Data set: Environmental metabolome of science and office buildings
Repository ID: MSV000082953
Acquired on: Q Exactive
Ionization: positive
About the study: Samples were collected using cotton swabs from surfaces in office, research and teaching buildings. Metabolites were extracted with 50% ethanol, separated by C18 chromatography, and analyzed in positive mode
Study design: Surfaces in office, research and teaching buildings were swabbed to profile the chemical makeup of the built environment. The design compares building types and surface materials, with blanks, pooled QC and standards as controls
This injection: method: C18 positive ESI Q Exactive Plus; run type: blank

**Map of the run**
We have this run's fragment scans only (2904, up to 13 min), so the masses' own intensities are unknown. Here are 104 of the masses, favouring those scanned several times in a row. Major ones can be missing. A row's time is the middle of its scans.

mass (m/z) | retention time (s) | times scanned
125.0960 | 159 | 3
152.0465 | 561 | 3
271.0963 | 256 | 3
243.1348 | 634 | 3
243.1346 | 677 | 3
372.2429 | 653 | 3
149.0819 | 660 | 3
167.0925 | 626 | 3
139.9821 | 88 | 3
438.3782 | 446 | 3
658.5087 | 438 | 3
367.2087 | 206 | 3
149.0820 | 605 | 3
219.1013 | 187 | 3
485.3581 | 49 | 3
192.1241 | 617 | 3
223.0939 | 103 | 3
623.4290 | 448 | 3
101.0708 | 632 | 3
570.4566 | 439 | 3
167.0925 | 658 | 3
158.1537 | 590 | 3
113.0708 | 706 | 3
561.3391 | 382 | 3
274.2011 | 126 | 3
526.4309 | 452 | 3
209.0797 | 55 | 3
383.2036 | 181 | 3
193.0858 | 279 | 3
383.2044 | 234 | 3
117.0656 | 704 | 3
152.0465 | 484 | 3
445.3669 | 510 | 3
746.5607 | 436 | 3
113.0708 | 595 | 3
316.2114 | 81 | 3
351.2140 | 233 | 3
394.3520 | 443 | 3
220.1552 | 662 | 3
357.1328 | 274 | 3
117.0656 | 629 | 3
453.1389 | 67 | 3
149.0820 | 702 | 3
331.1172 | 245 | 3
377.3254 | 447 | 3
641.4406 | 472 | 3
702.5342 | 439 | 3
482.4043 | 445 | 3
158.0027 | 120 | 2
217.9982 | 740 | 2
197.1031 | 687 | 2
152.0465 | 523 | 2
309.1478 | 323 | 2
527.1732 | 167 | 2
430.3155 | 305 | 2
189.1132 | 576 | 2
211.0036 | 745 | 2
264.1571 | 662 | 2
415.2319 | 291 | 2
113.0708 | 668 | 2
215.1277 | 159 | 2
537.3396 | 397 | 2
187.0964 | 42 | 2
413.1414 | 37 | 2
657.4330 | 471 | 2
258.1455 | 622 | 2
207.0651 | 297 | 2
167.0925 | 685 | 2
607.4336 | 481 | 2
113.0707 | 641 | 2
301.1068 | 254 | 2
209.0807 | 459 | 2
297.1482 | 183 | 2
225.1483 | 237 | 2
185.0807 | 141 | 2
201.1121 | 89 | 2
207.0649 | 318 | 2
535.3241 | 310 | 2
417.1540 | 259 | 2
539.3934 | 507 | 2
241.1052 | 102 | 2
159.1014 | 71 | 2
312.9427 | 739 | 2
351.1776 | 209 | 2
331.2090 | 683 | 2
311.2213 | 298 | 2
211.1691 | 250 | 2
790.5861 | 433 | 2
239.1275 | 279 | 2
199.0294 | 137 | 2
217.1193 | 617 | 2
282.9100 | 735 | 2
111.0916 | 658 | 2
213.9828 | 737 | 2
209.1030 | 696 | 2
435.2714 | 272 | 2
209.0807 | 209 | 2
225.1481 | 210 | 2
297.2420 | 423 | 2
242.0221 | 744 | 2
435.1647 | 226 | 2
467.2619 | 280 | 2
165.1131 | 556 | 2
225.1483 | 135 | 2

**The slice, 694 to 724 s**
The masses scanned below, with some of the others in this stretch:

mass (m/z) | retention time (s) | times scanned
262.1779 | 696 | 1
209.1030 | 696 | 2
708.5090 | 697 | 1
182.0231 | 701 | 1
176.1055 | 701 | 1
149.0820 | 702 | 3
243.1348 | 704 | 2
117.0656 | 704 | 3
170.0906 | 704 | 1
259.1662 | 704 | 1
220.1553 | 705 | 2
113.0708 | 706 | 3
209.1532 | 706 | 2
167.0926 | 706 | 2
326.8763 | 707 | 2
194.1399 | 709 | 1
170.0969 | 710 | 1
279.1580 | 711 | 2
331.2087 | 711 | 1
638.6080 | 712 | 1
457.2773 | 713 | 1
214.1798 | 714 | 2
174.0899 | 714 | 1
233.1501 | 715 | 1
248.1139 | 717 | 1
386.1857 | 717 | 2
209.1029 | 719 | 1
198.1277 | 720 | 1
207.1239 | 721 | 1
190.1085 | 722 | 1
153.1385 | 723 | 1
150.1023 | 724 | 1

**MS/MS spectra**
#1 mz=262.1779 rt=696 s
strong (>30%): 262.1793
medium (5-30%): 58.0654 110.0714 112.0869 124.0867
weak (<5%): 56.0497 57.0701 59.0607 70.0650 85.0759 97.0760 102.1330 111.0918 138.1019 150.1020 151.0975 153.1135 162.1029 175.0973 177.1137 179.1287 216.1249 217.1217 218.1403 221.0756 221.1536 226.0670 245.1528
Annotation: Small ions: 153.1135 C7H13N4+, 151.0975 C7H11N4+, 112.0869 C5H10N3+, 111.0918 C6H11N2+, 97.0760 C5H9N2+, 85.0759 C4H9N2+, 70.0650 C4H8N+, 59.0607 C2H7N2+, 58.0654 C3H8N+, 57.0701 C4H9+, 56.0497 C3H6N+. Formula candidates: C12H20N7+, score 0.29. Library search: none.

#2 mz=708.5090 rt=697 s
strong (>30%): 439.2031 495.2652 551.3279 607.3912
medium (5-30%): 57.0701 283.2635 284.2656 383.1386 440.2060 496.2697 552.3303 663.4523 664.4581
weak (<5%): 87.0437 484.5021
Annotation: Losses from the precursor: C2H7N to 663.4523. Small ions: 57.0701 C4H9+. No confident formula. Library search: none.

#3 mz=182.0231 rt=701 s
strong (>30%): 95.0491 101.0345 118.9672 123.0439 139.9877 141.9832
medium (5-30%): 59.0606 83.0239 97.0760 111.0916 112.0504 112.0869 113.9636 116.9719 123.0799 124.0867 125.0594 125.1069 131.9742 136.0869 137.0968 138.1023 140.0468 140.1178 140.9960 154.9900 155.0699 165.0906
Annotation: Small ions: 101.0345 C3H5N2O2+, 59.0606 C2H7N2+. No confident formula. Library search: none.

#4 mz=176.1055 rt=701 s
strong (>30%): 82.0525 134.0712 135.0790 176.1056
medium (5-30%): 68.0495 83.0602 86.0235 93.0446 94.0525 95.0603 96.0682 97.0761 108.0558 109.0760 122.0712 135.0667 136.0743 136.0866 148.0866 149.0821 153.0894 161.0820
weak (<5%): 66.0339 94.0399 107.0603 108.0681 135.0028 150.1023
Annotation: Small ions: 161.0820 C8H9N4+, 149.0821 C7H9N4+, 148.0866 C8H10N3+, 136.0866 C7H10N3+, 135.0667 C6H7N4+, 134.0712 C7H8N3+, 122.0712 C6H8N3+, 109.0760 C6H9N2+, 108.0558 C5H6N3+, 68.0495 C4H6N+. No confident formula. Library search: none.

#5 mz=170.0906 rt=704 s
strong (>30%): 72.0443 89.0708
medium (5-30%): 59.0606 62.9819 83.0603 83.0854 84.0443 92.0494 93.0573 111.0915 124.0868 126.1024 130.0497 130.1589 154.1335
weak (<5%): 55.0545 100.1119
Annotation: Small ions: 126.1024 C6H12N3+, 124.0868 C6H10N3+, 111.0915 C6H11N2+, 92.0494 C6H6N+, 89.0708 C3H9N2O+, 84.0443 C4H6NO+, 83.0603 C4H7N2+, 72.0443 C3H6NO+, 59.0606 C2H7N2+. No confident formula. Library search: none.

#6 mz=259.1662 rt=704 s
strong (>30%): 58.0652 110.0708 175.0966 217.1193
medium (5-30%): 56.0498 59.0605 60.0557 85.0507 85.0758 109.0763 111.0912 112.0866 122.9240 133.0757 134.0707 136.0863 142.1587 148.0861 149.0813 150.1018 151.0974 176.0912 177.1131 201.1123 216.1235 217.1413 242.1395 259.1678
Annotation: Tentative composition C13H19N6+. Another ion of the same compound would help confirm this. Estimated probability 0.78.
Peaks:
- 259.1678: C13H19N6+ precursor
- 242.1395: C13H16N5+ (loss of NH3)
- 217.1193: C10H13N6+ (loss of C3H6)
- 216.1235: C11H14N5+ (loss of C2H5N)
- 201.1123: C11H13N4+ (loss of C2H6N2)
- 175.0966: C9H11N4+ (loss of C4H8N2)
- 151.0974: C7H11N4+
- 150.1018: C8H12N3+
- 149.0813: C7H9N4+
- 148.0861: C8H10N3+
- 136.0863: C7H10N3+
- 134.0707: C7H8N3+
- 133.0757: C8H9N2+
- 112.0866: C5H10N3+
- 111.0912: C6H11N2+
- 110.0708: C5H8N3+
- 109.0763: C6H9N2+
- 85.0758: C4H9N2+
- 59.0605: C2H7N2+
- 58.0652: C3H8N+
- 56.0498: C3H6N+

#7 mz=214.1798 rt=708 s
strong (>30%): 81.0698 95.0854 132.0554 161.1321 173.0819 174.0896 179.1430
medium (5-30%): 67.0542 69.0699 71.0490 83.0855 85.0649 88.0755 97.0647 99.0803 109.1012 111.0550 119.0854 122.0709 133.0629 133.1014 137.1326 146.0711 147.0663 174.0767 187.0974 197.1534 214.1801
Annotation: Likely formula C12H20O2 ([M+NH4]+, ion C12H24NO2+). Estimated probability 0.76.
Peaks:
- 214.1801: C12H24NO2+ precursor
- 197.1534: C12H21O2+ (loss of NH3)
- 179.1430: C12H19O+ (loss of H2O + NH3)
- 161.1321: C12H17+ (loss of 2 H2O + NH3)
- 137.1326: C10H17+ (loss of C2H7NO2)
- 133.1014: C10H13+
- 119.0854: C9H11+
- 109.1012: C8H13+
- 99.0803: C6H11O+
- 97.0647: C6H9O+
- 95.0854: C7H11+
- 85.0649: C5H9O+
- 83.0855: C6H11+
- 81.0698: C6H9+
- 71.0490: C4H7O+
- 69.0699: C5H9+
- 67.0542: C5H7+

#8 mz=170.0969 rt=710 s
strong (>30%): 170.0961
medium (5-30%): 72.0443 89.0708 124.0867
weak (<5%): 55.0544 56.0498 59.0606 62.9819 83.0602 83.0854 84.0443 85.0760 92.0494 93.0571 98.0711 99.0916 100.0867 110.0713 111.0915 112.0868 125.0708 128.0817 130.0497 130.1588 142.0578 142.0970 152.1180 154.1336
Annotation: Tentative composition C12H12N+.

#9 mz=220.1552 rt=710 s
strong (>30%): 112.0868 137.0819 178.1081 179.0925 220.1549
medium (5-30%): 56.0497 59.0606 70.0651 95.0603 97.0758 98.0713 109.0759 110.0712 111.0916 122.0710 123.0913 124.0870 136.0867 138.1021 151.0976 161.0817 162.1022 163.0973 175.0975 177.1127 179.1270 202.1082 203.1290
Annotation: Tentative composition C11H18N5+. Estimated probability 0.52.
Peaks:
- 220.1549: C11H18N5+ precursor
- 203.1290: C11H15N4+ (loss of NH3)
- 178.1081: C8H12N5+ (loss of C3H6)
- 175.0975: C9H11N4+ (loss of C2H7N)
- 163.0973: C8H11N4+ (loss of C3H7N)
- 162.1022: C9H12N3+ (loss of C2H6N2)
- 161.0817: C8H9N4+ (loss of C3H9N)
- 151.0976: C7H11N4+ (loss of C4H7N)
- 138.1021: C7H12N3+ (loss of C4H6N2)
- 137.0819: C6H9N4+ (loss of C5H9N)
- 136.0867: C7H10N3+ (loss of C4H8N2)
- 124.0870: C6H10N3+ (loss of C5H8N2)
- 123.0913: C7H11N2+ (loss of C4H7N3)
- 122.0710: C6H8N3+ (loss of C5H10N2)
- 112.0868: C5H10N3+
- 111.0916: C6H11N2+
- 110.0712: C5H8N3+
- 109.0759: C6H9N2+
- 98.0713: C4H8N3+
- 97.0758: C5H9N2+
- 95.0603: C5H7N2+
- 70.0651: C4H8N+
- 59.0606: C2H7N2+
- 56.0497: C3H6N+

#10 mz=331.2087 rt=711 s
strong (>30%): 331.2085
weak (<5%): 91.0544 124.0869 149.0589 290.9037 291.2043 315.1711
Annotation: Small ions: 124.0869 C6H10N3+, 91.0544 C7H7+. No confident formula. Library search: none.

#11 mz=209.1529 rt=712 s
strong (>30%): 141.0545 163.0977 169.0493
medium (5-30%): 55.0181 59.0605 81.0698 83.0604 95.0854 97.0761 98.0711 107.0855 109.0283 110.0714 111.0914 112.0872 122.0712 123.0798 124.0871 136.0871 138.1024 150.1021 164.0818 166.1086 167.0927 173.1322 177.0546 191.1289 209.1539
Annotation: Small ions: 150.1021 C8H12N3+, 138.1024 C7H12N3+, 124.0871 C6H10N3+, 110.0714 C5H8N3+, 109.0283 C6H5O2+, 107.0855 C8H11+, 95.0854 C7H11+, 81.0698 C6H9+, 59.0605 C2H7N2+, 55.0181 C3H3O+. No confident formula. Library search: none.

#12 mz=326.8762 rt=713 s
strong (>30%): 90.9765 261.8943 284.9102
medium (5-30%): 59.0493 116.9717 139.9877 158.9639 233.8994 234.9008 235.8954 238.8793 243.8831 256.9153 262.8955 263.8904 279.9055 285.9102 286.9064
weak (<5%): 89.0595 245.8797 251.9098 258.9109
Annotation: Reads as inorganic or metal-containing ion. Estimated probability 0.80.

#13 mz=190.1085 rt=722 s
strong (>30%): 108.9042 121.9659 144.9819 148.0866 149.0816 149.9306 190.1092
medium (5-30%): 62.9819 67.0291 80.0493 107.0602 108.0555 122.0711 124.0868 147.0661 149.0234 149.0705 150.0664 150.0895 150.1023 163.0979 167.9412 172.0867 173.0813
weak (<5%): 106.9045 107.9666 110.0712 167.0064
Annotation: Ion formula C9H12N5+; adduct and structure open. This scan alone may not settle the call.

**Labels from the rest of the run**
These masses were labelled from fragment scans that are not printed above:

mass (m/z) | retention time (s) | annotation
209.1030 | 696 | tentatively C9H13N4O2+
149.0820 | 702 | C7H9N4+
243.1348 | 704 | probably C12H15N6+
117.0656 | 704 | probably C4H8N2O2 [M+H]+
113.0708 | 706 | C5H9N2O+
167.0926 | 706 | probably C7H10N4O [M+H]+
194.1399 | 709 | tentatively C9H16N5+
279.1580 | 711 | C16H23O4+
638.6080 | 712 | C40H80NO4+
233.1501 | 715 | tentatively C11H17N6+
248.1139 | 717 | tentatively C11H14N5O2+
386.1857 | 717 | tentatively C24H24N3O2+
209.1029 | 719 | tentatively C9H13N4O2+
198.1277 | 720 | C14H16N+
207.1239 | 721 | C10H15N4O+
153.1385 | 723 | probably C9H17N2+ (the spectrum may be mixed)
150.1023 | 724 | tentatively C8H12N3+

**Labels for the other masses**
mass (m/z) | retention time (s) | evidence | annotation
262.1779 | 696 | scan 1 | unlabelled
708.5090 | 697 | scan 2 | unlabelled
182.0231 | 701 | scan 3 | unlabelled
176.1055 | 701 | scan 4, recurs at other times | unlabelled (perhaps background, or a peak's tail)
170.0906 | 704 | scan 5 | unlabelled
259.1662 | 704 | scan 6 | tentatively C13H19N6+
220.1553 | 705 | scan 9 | tentatively C11H18N5+
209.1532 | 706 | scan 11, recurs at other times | unlabelled (perhaps background, or a peak's tail)
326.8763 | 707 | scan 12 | probably an inorganic or metal-containing ion
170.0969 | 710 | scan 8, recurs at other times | tentatively C12H12N+ (perhaps background, or a peak's tail)
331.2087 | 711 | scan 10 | unlabelled
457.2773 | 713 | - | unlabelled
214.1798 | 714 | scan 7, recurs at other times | probably C12H20O2 [M+NH4]+ (perhaps background, or a peak's tail)
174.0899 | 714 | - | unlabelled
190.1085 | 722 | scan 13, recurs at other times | probably C9H12N5+ (perhaps background, or a peak's tail)